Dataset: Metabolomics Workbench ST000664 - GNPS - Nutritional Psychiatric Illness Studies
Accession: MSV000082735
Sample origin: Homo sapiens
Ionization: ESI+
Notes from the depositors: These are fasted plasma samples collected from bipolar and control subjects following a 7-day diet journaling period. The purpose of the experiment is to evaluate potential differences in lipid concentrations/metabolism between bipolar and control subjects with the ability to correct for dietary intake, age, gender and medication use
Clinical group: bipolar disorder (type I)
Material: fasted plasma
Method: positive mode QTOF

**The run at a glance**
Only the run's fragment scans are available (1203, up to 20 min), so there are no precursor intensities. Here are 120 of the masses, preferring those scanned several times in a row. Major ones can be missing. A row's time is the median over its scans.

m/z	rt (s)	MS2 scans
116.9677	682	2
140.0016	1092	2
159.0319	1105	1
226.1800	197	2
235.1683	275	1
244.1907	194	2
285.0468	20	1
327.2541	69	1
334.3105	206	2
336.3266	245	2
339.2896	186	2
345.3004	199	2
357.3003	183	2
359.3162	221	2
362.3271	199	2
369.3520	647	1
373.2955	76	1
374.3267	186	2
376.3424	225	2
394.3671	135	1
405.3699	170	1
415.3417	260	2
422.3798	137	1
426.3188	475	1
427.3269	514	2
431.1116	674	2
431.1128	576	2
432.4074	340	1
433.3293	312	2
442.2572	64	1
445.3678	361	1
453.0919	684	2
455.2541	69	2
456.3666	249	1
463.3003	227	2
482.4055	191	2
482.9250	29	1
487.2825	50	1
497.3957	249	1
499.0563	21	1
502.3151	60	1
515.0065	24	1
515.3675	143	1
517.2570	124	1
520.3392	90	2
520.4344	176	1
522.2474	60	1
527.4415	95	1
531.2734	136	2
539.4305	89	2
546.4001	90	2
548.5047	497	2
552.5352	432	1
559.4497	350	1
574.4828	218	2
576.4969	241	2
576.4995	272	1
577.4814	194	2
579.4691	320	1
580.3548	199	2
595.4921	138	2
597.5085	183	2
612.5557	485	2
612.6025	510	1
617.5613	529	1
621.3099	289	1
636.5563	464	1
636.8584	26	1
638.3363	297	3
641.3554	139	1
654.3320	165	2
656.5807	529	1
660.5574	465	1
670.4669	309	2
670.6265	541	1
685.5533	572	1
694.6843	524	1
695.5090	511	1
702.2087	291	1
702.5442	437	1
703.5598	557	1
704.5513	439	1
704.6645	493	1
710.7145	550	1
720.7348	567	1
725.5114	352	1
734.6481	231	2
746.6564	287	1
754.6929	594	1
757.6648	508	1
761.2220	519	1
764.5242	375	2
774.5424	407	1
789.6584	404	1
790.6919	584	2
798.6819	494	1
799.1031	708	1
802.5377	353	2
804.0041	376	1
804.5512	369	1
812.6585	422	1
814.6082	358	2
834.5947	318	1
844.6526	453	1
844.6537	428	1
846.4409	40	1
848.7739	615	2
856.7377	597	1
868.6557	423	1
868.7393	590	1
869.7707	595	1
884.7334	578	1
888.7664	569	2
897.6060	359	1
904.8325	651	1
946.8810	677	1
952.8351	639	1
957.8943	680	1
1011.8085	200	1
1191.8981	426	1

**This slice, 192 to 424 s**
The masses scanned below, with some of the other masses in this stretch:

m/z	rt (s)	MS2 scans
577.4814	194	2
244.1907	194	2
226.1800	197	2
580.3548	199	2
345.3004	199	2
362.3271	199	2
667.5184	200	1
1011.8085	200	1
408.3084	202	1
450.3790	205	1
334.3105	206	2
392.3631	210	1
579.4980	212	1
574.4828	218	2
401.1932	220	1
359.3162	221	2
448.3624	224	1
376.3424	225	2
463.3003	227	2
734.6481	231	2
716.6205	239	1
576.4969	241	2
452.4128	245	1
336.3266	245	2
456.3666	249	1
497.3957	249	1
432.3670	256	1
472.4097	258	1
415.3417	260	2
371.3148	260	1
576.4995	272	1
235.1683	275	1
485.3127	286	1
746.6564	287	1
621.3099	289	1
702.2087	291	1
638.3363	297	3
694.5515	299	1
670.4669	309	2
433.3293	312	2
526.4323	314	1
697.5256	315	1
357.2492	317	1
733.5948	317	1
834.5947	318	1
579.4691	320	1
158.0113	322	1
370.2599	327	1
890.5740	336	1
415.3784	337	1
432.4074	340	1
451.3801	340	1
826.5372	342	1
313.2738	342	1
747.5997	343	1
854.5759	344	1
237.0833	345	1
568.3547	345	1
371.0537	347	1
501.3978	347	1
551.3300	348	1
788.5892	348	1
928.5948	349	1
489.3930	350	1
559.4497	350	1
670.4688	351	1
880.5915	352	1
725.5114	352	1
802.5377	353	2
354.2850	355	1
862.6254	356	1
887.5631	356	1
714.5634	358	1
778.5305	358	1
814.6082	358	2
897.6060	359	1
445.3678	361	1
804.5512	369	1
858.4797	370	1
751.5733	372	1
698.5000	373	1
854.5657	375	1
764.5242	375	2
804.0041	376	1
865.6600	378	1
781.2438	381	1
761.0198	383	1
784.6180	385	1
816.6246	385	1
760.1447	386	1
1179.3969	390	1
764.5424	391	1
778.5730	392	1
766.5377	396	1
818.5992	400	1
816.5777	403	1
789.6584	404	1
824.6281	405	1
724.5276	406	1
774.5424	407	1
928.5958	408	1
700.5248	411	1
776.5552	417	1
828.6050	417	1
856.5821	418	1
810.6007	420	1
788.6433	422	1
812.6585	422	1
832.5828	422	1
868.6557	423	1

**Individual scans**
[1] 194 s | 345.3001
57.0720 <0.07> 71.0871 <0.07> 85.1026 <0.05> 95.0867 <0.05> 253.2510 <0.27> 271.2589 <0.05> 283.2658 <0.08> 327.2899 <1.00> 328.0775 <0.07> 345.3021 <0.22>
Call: Probably MG 17:0, C20H40O4, as [M+H]+. This scan alone may not settle the call. Estimated probability 0.71.
Peak formulas, by exact mass:
m/z 95.0867 C7H11+
m/z 327.2899 C20H39O3+ (loss of H2O)
m/z 345.3021 C20H41O4+ (precursor)

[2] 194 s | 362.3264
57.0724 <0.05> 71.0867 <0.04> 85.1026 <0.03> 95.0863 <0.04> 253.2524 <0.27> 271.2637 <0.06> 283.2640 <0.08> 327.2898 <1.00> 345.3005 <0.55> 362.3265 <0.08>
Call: Comes out with scan 1, and together they fit one molecule, C20H40O4, as [M+H]+ there and [M+NH4]+ here. Probably MG 17:0, C20H40O4, as [M+NH4]+. Estimated probability 0.83.
Peak formulas, by exact mass:
m/z 71.0867 C5H11+
m/z 95.0863 C7H11+
m/z 253.2524 C17H33O+
m/z 271.2637 C17H35O2+ (loss of C3H9NO2)
m/z 283.2640 C18H35O2+
m/z 327.2898 C20H39O3+ (loss of H2O + NH3)
m/z 345.3005 C20H41O4+ (loss of NH3)
m/z 362.3265 C20H44NO4+ (precursor)

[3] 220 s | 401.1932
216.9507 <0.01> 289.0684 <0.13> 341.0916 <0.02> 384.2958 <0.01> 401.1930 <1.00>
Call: Ion formula C21H30NaO6+; adduct and structure open. Estimated probability 0.95.
Peak formulas, by exact mass:
m/z 289.0684 C13H14NaO6+ (loss of C8H16)
m/z 401.1930 C21H30NaO6+ (precursor)

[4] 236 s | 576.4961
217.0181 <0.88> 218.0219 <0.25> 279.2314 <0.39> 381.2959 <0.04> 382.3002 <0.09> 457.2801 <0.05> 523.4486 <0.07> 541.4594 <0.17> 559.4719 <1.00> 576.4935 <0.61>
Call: Precursor loses NH3 to 559.4719, H2O + NH3 to 541.4594.

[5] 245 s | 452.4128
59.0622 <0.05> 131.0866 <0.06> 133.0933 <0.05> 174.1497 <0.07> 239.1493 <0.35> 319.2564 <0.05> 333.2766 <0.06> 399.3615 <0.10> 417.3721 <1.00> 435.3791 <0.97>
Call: Fragments with one fitting formula: 174.1497 C9H20NO2+, 131.0866 C10H11+.

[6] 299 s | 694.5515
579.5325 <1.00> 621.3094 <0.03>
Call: Likely inorganic or metal-containing ion. Estimated probability 0.80.

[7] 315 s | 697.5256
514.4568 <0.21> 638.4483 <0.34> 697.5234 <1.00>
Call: Tentative composition C37H75N2NaO6P+. Another ion of the same compound would help confirm this.

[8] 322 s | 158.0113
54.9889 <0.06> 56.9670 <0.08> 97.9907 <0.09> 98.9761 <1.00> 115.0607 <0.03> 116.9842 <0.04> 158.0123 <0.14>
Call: Likely inorganic or metal-containing ion. Estimated probability 0.80.

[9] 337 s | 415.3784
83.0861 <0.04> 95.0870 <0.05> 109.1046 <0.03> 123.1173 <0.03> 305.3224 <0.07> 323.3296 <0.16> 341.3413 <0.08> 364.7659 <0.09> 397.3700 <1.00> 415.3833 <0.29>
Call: Ion formula C25H51O4+; adduct and structure open. Estimated probability 1.00. Likely class: Glycerolipids.
Peak formulas, by exact mass:
m/z 83.0861 C6H11+
m/z 305.3224 C22H41+
m/z 323.3296 C22H43O+ (loss of C3H8O3)
m/z 341.3413 C22H45O2+ (loss of C3H6O2)
m/z 397.3700 C25H49O3+ (loss of H2O)
m/z 415.3833 C25H51O4+ (precursor)

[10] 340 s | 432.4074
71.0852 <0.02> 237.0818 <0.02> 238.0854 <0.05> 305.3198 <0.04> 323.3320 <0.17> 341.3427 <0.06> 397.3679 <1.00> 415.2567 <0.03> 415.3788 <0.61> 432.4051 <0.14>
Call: Tentatively the lipid MG 22:0 (C25H50O4, [M+NH4]+). Estimated probability 0.66.
Peak formulas, by exact mass:
m/z 323.3320 C22H43O+
m/z 341.3427 C22H45O2+ (loss of C3H9NO2)
m/z 397.3679 C25H49O3+ (loss of H2O + NH3)
m/z 415.3788 C25H51O4+ (loss of NH3)
m/z 432.4051 C25H54NO4+ (precursor)

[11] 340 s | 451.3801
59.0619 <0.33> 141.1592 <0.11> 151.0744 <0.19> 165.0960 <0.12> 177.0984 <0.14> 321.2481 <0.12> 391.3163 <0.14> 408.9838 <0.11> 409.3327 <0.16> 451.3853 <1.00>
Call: Precursor loses C3H6 to 409.3327.

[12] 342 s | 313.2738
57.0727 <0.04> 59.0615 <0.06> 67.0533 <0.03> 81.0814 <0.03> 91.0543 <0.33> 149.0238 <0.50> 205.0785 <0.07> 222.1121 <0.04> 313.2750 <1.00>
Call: Ion formula C19H37O3+; adduct and structure open. This scan alone may not settle the call.

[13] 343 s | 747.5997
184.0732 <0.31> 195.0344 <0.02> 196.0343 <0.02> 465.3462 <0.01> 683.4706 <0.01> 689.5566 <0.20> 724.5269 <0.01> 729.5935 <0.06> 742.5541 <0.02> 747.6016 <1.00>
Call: Probably SM 36:1;O3, C41H83N2O7P, as [M+H]+. This scan alone may not settle the call. Estimated probability 0.78.
Peak formulas, by exact mass:
m/z 184.0732 C5H15NO4P+
m/z 689.5566 C38H78N2O6P+ (loss of C3H6O)
m/z 729.5935 C41H82N2O6P+ (loss of H2O)
m/z 747.6016 C41H84N2O7P+ (precursor)

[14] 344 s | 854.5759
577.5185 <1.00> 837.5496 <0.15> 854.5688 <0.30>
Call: Fragments are those of a phosphatidylinositol. Mass fits PI 34:1, C43H81O13P, as [M+NH4]+.
Peak formulas, by exact mass:
m/z 577.5185 C37H69O4+
m/z 837.5496 C43H82O13P+ (loss of NH3)
m/z 854.5688 C43H85NO13P+ (precursor)

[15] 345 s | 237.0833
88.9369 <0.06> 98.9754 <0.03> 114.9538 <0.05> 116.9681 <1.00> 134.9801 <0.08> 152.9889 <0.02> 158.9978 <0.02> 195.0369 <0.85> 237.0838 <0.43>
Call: Likely inorganic or metal-containing ion. Estimated probability 0.93.

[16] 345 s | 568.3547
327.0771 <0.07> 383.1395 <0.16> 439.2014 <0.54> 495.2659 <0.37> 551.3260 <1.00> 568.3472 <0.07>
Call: Tentative composition C34H51NO4P+. Another ion of the same compound would help confirm this.

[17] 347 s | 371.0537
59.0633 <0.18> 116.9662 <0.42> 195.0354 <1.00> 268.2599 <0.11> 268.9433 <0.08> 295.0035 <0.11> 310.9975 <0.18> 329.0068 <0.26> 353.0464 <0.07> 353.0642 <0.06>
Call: Likely metal adduct ion. Estimated probability 0.78.

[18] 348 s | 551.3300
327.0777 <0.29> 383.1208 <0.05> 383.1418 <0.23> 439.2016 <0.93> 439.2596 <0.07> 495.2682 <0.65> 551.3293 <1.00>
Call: [M+H]+ of C34H47O4P; best candidate, uncertain: bis(2,4-ditert-butylphenyl) phenyl phosphate, CC(C)(C)c1ccc(OP(=O)(Oc2ccccc2)Oc2ccc(C(C)(C)C)cc2C(C)(C)C)c(C(C)(C)C)c1. Estimated probability 0.55. Likely class: Organic phosphoric acids and derivatives.
Possible structures for C34H47O4P [M+H]+ (probability):
55% bis(2,4-ditert-butylphenyl) phenyl phosphate, CC(C)(C)c1ccc(OP(=O)(Oc2ccccc2)Oc2ccc(C(C)(C)C)cc2C(C)(C)C)c(C(C)(C)C)c1
45% not listed
Peak formulas, by exact mass:
m/z 327.0777 C18H16O4P+
m/z 383.1418 C22H24O4P+ (loss of C12H24)
m/z 439.2016 C26H32O4P+ (loss of C8H16)
m/z 495.2682 C30H40O4P+ (loss of C4H8)
m/z 551.3293 C34H48O4P+ (precursor)

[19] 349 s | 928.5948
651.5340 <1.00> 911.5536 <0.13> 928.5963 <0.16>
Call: Ion C49H87NO13P+, likely [M+NH4]+ of C49H83O13P; structure open. Estimated probability 0.82.

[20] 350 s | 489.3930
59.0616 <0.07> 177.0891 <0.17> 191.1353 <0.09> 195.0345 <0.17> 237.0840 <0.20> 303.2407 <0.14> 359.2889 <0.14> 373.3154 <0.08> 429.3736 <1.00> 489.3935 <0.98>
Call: Tentative composition C31H53O4+. This scan alone may not settle the call. Estimated probability 0.78.
Peak formulas, by exact mass:
m/z 429.3736 C29H49O2+ (loss of C2H4O2)
m/z 489.3935 C31H53O4+ (precursor)

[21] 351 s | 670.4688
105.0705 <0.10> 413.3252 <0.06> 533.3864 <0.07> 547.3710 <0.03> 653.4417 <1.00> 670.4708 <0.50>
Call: [M+NH4]+ of C40H60O7; a weak lead is CCCCCCCCCCCCCCCCCC(=O)OCC(O)C1OC(c2ccc(C)cc2)OC2COC(c3ccc(C)cc3)OC21 or something close to it. Estimated probability 0.59.
Peak formulas, by exact mass:
m/z 105.0705 C8H9+
m/z 413.3252 C24H45O5+
m/z 533.3864 C32H53O6+ (loss of C8H11NO)
m/z 653.4417 C40H61O7+ (loss of NH3)
m/z 670.4708 C40H64NO7+ (precursor)

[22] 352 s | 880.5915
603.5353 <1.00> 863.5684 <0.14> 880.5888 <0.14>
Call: Ion C45H87NO13P+, likely [M+NH4]+ of C45H83O13P; structure open. Estimated probability 1.00.
Peak formulas, by exact mass:
m/z 603.5353 C39H71O4+
m/z 863.5684 C45H84O13P+ (loss of NH3)
m/z 880.5888 C45H87NO13P+ (precursor)

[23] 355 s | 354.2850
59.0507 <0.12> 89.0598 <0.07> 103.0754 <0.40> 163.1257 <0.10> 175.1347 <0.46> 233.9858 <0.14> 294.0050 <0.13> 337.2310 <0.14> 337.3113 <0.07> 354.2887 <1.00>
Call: Fragments with one fitting formula: 89.0598 C4H9O2+.

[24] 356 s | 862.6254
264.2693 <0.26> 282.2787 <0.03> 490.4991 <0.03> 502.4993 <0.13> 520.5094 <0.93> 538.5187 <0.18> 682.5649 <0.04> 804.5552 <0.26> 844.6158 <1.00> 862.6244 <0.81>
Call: Tentatively the lipid Hex2Cer 34:1;O2 (C46H87NO13, [M+H]+). Estimated probability 0.67.
Peak formulas, by exact mass:
m/z 264.2693 C18H34N+
m/z 502.4993 C34H64NO+
m/z 520.5094 C34H66NO2+
m/z 538.5187 C34H68NO3+
m/z 844.6158 C46H86NO12+ (loss of H2O)
m/z 862.6244 C46H88NO13+ (precursor)

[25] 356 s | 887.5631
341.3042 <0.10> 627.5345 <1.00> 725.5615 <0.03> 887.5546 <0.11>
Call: Tentatively the lipid PI 38:4 (C47H83O13P, [M+H]+). Estimated probability 0.60.
Peak formulas, by exact mass:
m/z 341.3042 C21H41O3+
m/z 627.5345 C41H71O4+

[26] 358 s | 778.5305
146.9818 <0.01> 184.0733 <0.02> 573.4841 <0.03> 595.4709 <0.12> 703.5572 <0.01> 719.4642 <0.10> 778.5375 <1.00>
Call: Tentative composition C42H78NNaO8P+. Estimated probability 0.51.
Peak formulas, by exact mass:
m/z 146.9818 C2H5NaO4P+
m/z 719.4642 C39H69NaO8P+ (loss of C3H9N)
m/z 778.5375 C42H78NNaO8P+ (precursor)

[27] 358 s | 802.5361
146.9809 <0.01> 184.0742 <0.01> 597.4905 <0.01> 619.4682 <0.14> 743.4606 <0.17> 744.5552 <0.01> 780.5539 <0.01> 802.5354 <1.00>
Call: Probably PC 36:5, C44H78NO8P, as [M+Na]+. Estimated probability 0.86.
Peak formulas, by exact mass:
m/z 743.4606 C41H69NaO8P+ (loss of C3H9N)
m/z 802.5354 C44H78NNaO8P+ (precursor)

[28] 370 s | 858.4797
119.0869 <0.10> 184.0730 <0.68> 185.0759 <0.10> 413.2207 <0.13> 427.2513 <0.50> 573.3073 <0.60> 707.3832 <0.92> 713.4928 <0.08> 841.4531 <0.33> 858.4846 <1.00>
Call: Precursor loses NH3 to 841.4531. Fragments with one fitting formula: 119.0869 C9H11+.

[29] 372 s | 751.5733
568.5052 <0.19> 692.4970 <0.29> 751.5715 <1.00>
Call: Ion C41H81N2NaO6P+, likely [M+Na]+ of C41H81N2O6P; structure open. Estimated probability 0.89.
Peak formulas, by exact mass:
m/z 692.4970 C38H72NNaO6P+ (loss of C3H9N)
m/z 751.5715 C41H81N2NaO6P+ (precursor)

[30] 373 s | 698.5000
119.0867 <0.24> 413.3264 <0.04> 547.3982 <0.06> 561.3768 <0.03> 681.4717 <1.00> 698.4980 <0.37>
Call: Tentative composition C42H68NO7+. Estimated probability 0.58.
Possible structures for C42H64O7 [M+NH4]+ (probability):
14% CCCCCCCCCCCCCCCCCC(=O)OCC(O)C1OC(c2ccc(C)c(C)c2)OC2COC(c3ccc(C)c(C)c3)OC21
86% not listed
Peak formulas, by exact mass:
m/z 119.0867 C9H11+
m/z 547.3982 C33H55O6+ (loss of C9H13NO)
m/z 681.4717 C42H65O7+ (loss of NH3)
m/z 698.4980 C42H68NO7+ (precursor)

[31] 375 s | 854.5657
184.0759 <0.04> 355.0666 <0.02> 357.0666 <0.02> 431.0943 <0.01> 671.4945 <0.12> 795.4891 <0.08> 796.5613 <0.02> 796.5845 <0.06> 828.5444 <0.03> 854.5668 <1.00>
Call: Ion C48H82NNaO8P+, likely [M+Na]+ of C48H82NO8P; structure open. Estimated probability 0.76.
Peak formulas, by exact mass:
m/z 184.0759 C12H10NO+
m/z 854.5668 C48H82NNaO8P+ (precursor)

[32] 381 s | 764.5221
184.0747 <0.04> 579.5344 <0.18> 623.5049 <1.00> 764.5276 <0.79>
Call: Ion formula C43H75NO8P+; adduct and structure open. Estimated probability 0.98.
Peak formulas, by exact mass:
m/z 579.5344 C37H71O4+ (loss of C6H4NO4P)
m/z 623.5049 C41H67O4+ (loss of C2H8NO4P)
m/z 764.5276 C43H75NO8P+ (precursor)

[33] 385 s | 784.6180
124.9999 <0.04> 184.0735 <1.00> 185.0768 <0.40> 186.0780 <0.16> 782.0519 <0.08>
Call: Ion formula C45H87NO7P+; adduct and structure open. Estimated probability 0.97. Likely class: Glycerophospholipids.
Peak formulas, by exact mass:
m/z 184.0735 C5H15NO4P+

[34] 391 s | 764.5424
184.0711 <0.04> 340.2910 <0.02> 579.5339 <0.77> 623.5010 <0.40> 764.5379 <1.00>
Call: [M+H]+ of PS 34:0, C40H78NO10P (rule-based lipid annotation).
Peak formulas, by exact mass:
m/z 579.5339 C37H71O4+ (loss of C3H8NO6P)
m/z 623.5010 C34H72O7P+ (loss of C6H7NO3)
m/z 764.5379 C40H79NO10P+ (precursor)

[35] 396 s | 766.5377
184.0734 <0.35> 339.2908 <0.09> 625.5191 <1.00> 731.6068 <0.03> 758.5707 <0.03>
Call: Ion formula C43H77NO8P+; adduct and structure open.

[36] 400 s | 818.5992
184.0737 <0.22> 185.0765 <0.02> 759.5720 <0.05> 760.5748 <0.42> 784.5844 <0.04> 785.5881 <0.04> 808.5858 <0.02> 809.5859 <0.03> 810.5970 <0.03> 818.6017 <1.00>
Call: Tentatively the lipid PC O-40:8 (C48H82NO7P, [M+H]+). What was isolated is the M+2 isotope of that ion. Estimated probability 0.69.

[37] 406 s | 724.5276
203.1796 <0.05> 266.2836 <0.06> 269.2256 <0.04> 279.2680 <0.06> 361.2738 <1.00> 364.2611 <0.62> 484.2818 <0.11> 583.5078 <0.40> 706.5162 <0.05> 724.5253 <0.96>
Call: Tentatively the lipid PE O-36:5 (C41H74NO7P, [M+H]+). Estimated probability 0.59.
Peak formulas, by exact mass:
m/z 203.1796 C15H23+
m/z 266.2836 C18H36N+
m/z 269.2256 C20H29+
m/z 279.2680 C19H35O+
m/z 361.2738 C23H37O3+
m/z 364.2611 C18H39NO4P+
m/z 484.2818 C25H43NO6P+
m/z 583.5078 C39H67O3+ (loss of C2H8NO4P)
m/z 706.5162 C41H73NO6P+ (loss of H2O)
m/z 724.5253 C41H75NO7P+ (precursor)

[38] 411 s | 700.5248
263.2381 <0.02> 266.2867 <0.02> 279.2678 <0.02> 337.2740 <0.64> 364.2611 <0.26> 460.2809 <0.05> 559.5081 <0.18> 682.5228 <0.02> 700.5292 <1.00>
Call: Tentatively the lipid PE O-34:3 (C39H74NO7P, [M+H]+). Estimated probability 0.58.
Peak formulas, by exact mass:
m/z 337.2740 C21H37O3+
m/z 364.2611 C18H39NO4P+
m/z 460.2809 C23H43NO6P+
m/z 559.5081 C37H67O3+ (loss of C2H8NO4P)
m/z 700.5292 C39H75NO7P+ (precursor)

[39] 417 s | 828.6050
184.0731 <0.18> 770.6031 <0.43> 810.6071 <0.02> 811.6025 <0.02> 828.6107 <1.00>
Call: Tentatively the lipid PC 38:3;O (C46H86NO9P, [M+H]+). Estimated probability 0.66.
Peak formulas, by exact mass:
m/z 184.0731 C5H15NO4P+
m/z 770.6031 C44H85NO7P+ (loss of C2H2O2)
m/z 810.6071 C46H85NO8P+ (loss of H2O)
m/z 828.6107 C46H87NO9P+ (precursor)

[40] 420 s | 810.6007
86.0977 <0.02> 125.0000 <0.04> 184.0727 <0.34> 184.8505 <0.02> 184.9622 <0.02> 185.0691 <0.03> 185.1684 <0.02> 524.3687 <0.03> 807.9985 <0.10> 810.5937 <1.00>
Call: Appears at about the same time as scan 39, and the two masses fit one molecule, C46H86NO9P, as [M+H]+ there and [M+H-H2O]+ here. Without that clue: Level 3: PC 38:4 | C46H84NO8P | [M+H]+.
Peak formulas, by exact mass:
m/z 125.0000 C2H6O4P+
m/z 184.0727 C5H15NO4P+
m/z 810.5937 C46H85NO8P+ (precursor)

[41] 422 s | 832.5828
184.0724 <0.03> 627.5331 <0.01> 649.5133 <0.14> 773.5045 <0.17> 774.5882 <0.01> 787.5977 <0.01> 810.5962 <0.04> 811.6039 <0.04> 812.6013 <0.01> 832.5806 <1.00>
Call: Elutes with scan 40, and the two masses fit one molecule, C46H84NO8P, as [M+H]+ there and [M+Na]+ here. So this ion is probably C46H84NNaO8P+.

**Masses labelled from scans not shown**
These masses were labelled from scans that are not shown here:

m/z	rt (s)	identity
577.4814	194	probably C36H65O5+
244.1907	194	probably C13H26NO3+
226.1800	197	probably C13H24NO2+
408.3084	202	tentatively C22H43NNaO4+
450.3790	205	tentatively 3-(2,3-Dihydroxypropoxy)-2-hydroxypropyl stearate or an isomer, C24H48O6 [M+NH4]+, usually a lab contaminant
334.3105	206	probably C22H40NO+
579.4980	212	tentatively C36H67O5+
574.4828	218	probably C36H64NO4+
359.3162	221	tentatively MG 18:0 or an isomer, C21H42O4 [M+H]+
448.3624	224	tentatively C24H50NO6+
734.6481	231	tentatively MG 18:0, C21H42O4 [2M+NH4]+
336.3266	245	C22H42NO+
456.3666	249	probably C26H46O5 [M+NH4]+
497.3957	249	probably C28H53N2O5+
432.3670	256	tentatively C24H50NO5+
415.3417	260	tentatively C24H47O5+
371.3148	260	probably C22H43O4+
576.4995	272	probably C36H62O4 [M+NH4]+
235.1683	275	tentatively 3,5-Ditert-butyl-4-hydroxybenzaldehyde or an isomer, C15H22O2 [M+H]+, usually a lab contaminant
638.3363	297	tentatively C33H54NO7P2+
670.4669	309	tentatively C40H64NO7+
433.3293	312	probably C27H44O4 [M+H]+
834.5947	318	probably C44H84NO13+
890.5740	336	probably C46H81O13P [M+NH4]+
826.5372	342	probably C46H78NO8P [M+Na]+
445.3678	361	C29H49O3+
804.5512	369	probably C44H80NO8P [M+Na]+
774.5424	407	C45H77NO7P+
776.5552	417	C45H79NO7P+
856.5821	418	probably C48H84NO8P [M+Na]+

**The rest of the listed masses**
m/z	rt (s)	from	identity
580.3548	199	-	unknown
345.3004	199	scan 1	likely MG 17:0, C20H40O4 [M+H]+
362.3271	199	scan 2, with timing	probably [M+NH4]+ of the molecule that gives 345.3004 (likely MG 17:0)
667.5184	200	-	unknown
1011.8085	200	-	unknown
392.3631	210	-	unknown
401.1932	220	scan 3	C21H30NaO6+
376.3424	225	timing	probably [M+NH4]+ of the molecule that gives 359.3162 (tentatively MG 18:0 or an isomer)
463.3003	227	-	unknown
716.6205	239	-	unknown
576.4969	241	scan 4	unknown
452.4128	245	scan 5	unknown
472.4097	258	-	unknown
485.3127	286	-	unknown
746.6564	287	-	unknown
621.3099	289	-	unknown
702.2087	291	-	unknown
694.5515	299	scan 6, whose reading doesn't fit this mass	unknown
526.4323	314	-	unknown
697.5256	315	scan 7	tentatively C37H75N2NaO6P+
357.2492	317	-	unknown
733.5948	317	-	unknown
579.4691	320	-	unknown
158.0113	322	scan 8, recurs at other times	probably an inorganic or metal-containing ion (perhaps background, or a peak's tail)
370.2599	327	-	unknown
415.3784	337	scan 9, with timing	probably [M+H]+ of the molecule that gives 432.4074 (tentatively MG 22:0)
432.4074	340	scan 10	tentatively MG 22:0, C25H50O4 [M+NH4]+
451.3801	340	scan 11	unknown
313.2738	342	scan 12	probably C19H37O3+
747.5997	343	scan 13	likely SM 36:1;O3, C41H83N2O7P [M+H]+
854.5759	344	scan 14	PI 34:1, C43H81O13P [M+NH4]+
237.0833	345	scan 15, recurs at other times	probably an inorganic or metal-containing ion (perhaps background, or a peak's tail)
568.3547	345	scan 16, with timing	probably [M+NH4]+ of the molecule that gives 551.3300 (tentatively bis(2,4-ditert-butylphenyl) phenyl phosphate), usually a lab contaminant
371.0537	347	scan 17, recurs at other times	probably a metal adduct ion (perhaps background, or a peak's tail)
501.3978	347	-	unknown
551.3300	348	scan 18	tentatively bis(2,4-ditert-butylphenyl) phenyl phosphate, C34H47O4P [M+H]+, usually a lab contaminant
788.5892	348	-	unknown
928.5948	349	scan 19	probably C49H83O13P [M+NH4]+
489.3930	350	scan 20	tentatively C31H53O4+
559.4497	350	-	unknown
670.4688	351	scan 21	tentatively CCCCCCCCCCCCCCCCCC(=O)OCC(O)C1OC(c2ccc(C)cc2)OC2COC(c3ccc(C)cc3)OC21 or an isomer, C40H60O7 [M+NH4]+, usually a lab contaminant
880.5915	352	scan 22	probably C45H83O13P [M+NH4]+
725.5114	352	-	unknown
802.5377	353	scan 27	likely PC 36:5, C44H78NO8P [M+Na]+
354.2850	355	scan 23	unknown
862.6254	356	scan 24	tentatively Hex2Cer 34:1;O2, C46H87NO13 [M+H]+
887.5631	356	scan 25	tentatively PI 38:4, C47H83O13P [M+H]+
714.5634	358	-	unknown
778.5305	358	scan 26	tentatively C42H78NNaO8P+
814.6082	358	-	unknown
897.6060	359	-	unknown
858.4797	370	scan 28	unknown
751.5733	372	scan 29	probably C41H81N2O6P [M+Na]+
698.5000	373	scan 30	tentatively C42H68NO7+
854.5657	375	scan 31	probably C48H82NO8P [M+Na]+
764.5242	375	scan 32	C43H75NO8P+
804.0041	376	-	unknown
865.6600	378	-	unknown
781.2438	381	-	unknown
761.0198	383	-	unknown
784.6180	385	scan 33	C45H87NO7P+
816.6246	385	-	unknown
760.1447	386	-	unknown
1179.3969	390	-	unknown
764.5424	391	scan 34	PS 34:0, C40H78NO10P [M+H]+
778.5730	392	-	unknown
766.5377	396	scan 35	probably C43H77NO8P+
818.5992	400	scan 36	perhaps an isotope peak of C48H83NO7P+
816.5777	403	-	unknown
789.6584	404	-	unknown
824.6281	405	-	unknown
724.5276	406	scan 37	tentatively PE O-36:5, C41H74NO7P [M+H]+
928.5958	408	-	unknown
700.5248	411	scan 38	tentatively PE O-34:3, C39H74NO7P [M+H]+
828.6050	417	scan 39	tentatively PC 38:3;O, C46H86NO9P [M+H]+
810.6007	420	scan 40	PC 38:4, C46H84NO8P [M+H]+
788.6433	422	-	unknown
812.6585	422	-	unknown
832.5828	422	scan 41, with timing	probably [M+Na]+ of the molecule that gives 810.6007 (PC 38:4)
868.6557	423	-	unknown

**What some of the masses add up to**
- At 199 s, 2 masses probably come from one molecule, likely MG 17:0 (C20H40O4): 345.3004 [M+H]+ and 362.3271 [M+NH4]+.
- At 221 s, 2 masses probably come from one molecule, tentatively MG 18:0 or an isomer (C21H42O4): 359.3162 [M+H]+ and 376.3424 [M+NH4]+.
- At 340 s, 2 masses probably come from one molecule, tentatively MG 22:0 (C25H50O4): 432.4074 [M+NH4]+ and 415.3784 [M+H]+.
- At 348 s, 2 masses probably come from one molecule, tentatively bis(2,4-ditert-butylphenyl) phenyl phosphate (C34H47O4P), usually a lab contaminant: 551.3300 [M+H]+ and 568.3547 [M+NH4]+.
- At 420 s, 2 masses probably come from one molecule, PC 38:4 (C46H84NO8P): 810.6007 [M+H]+ and 832.5828 [M+Na]+.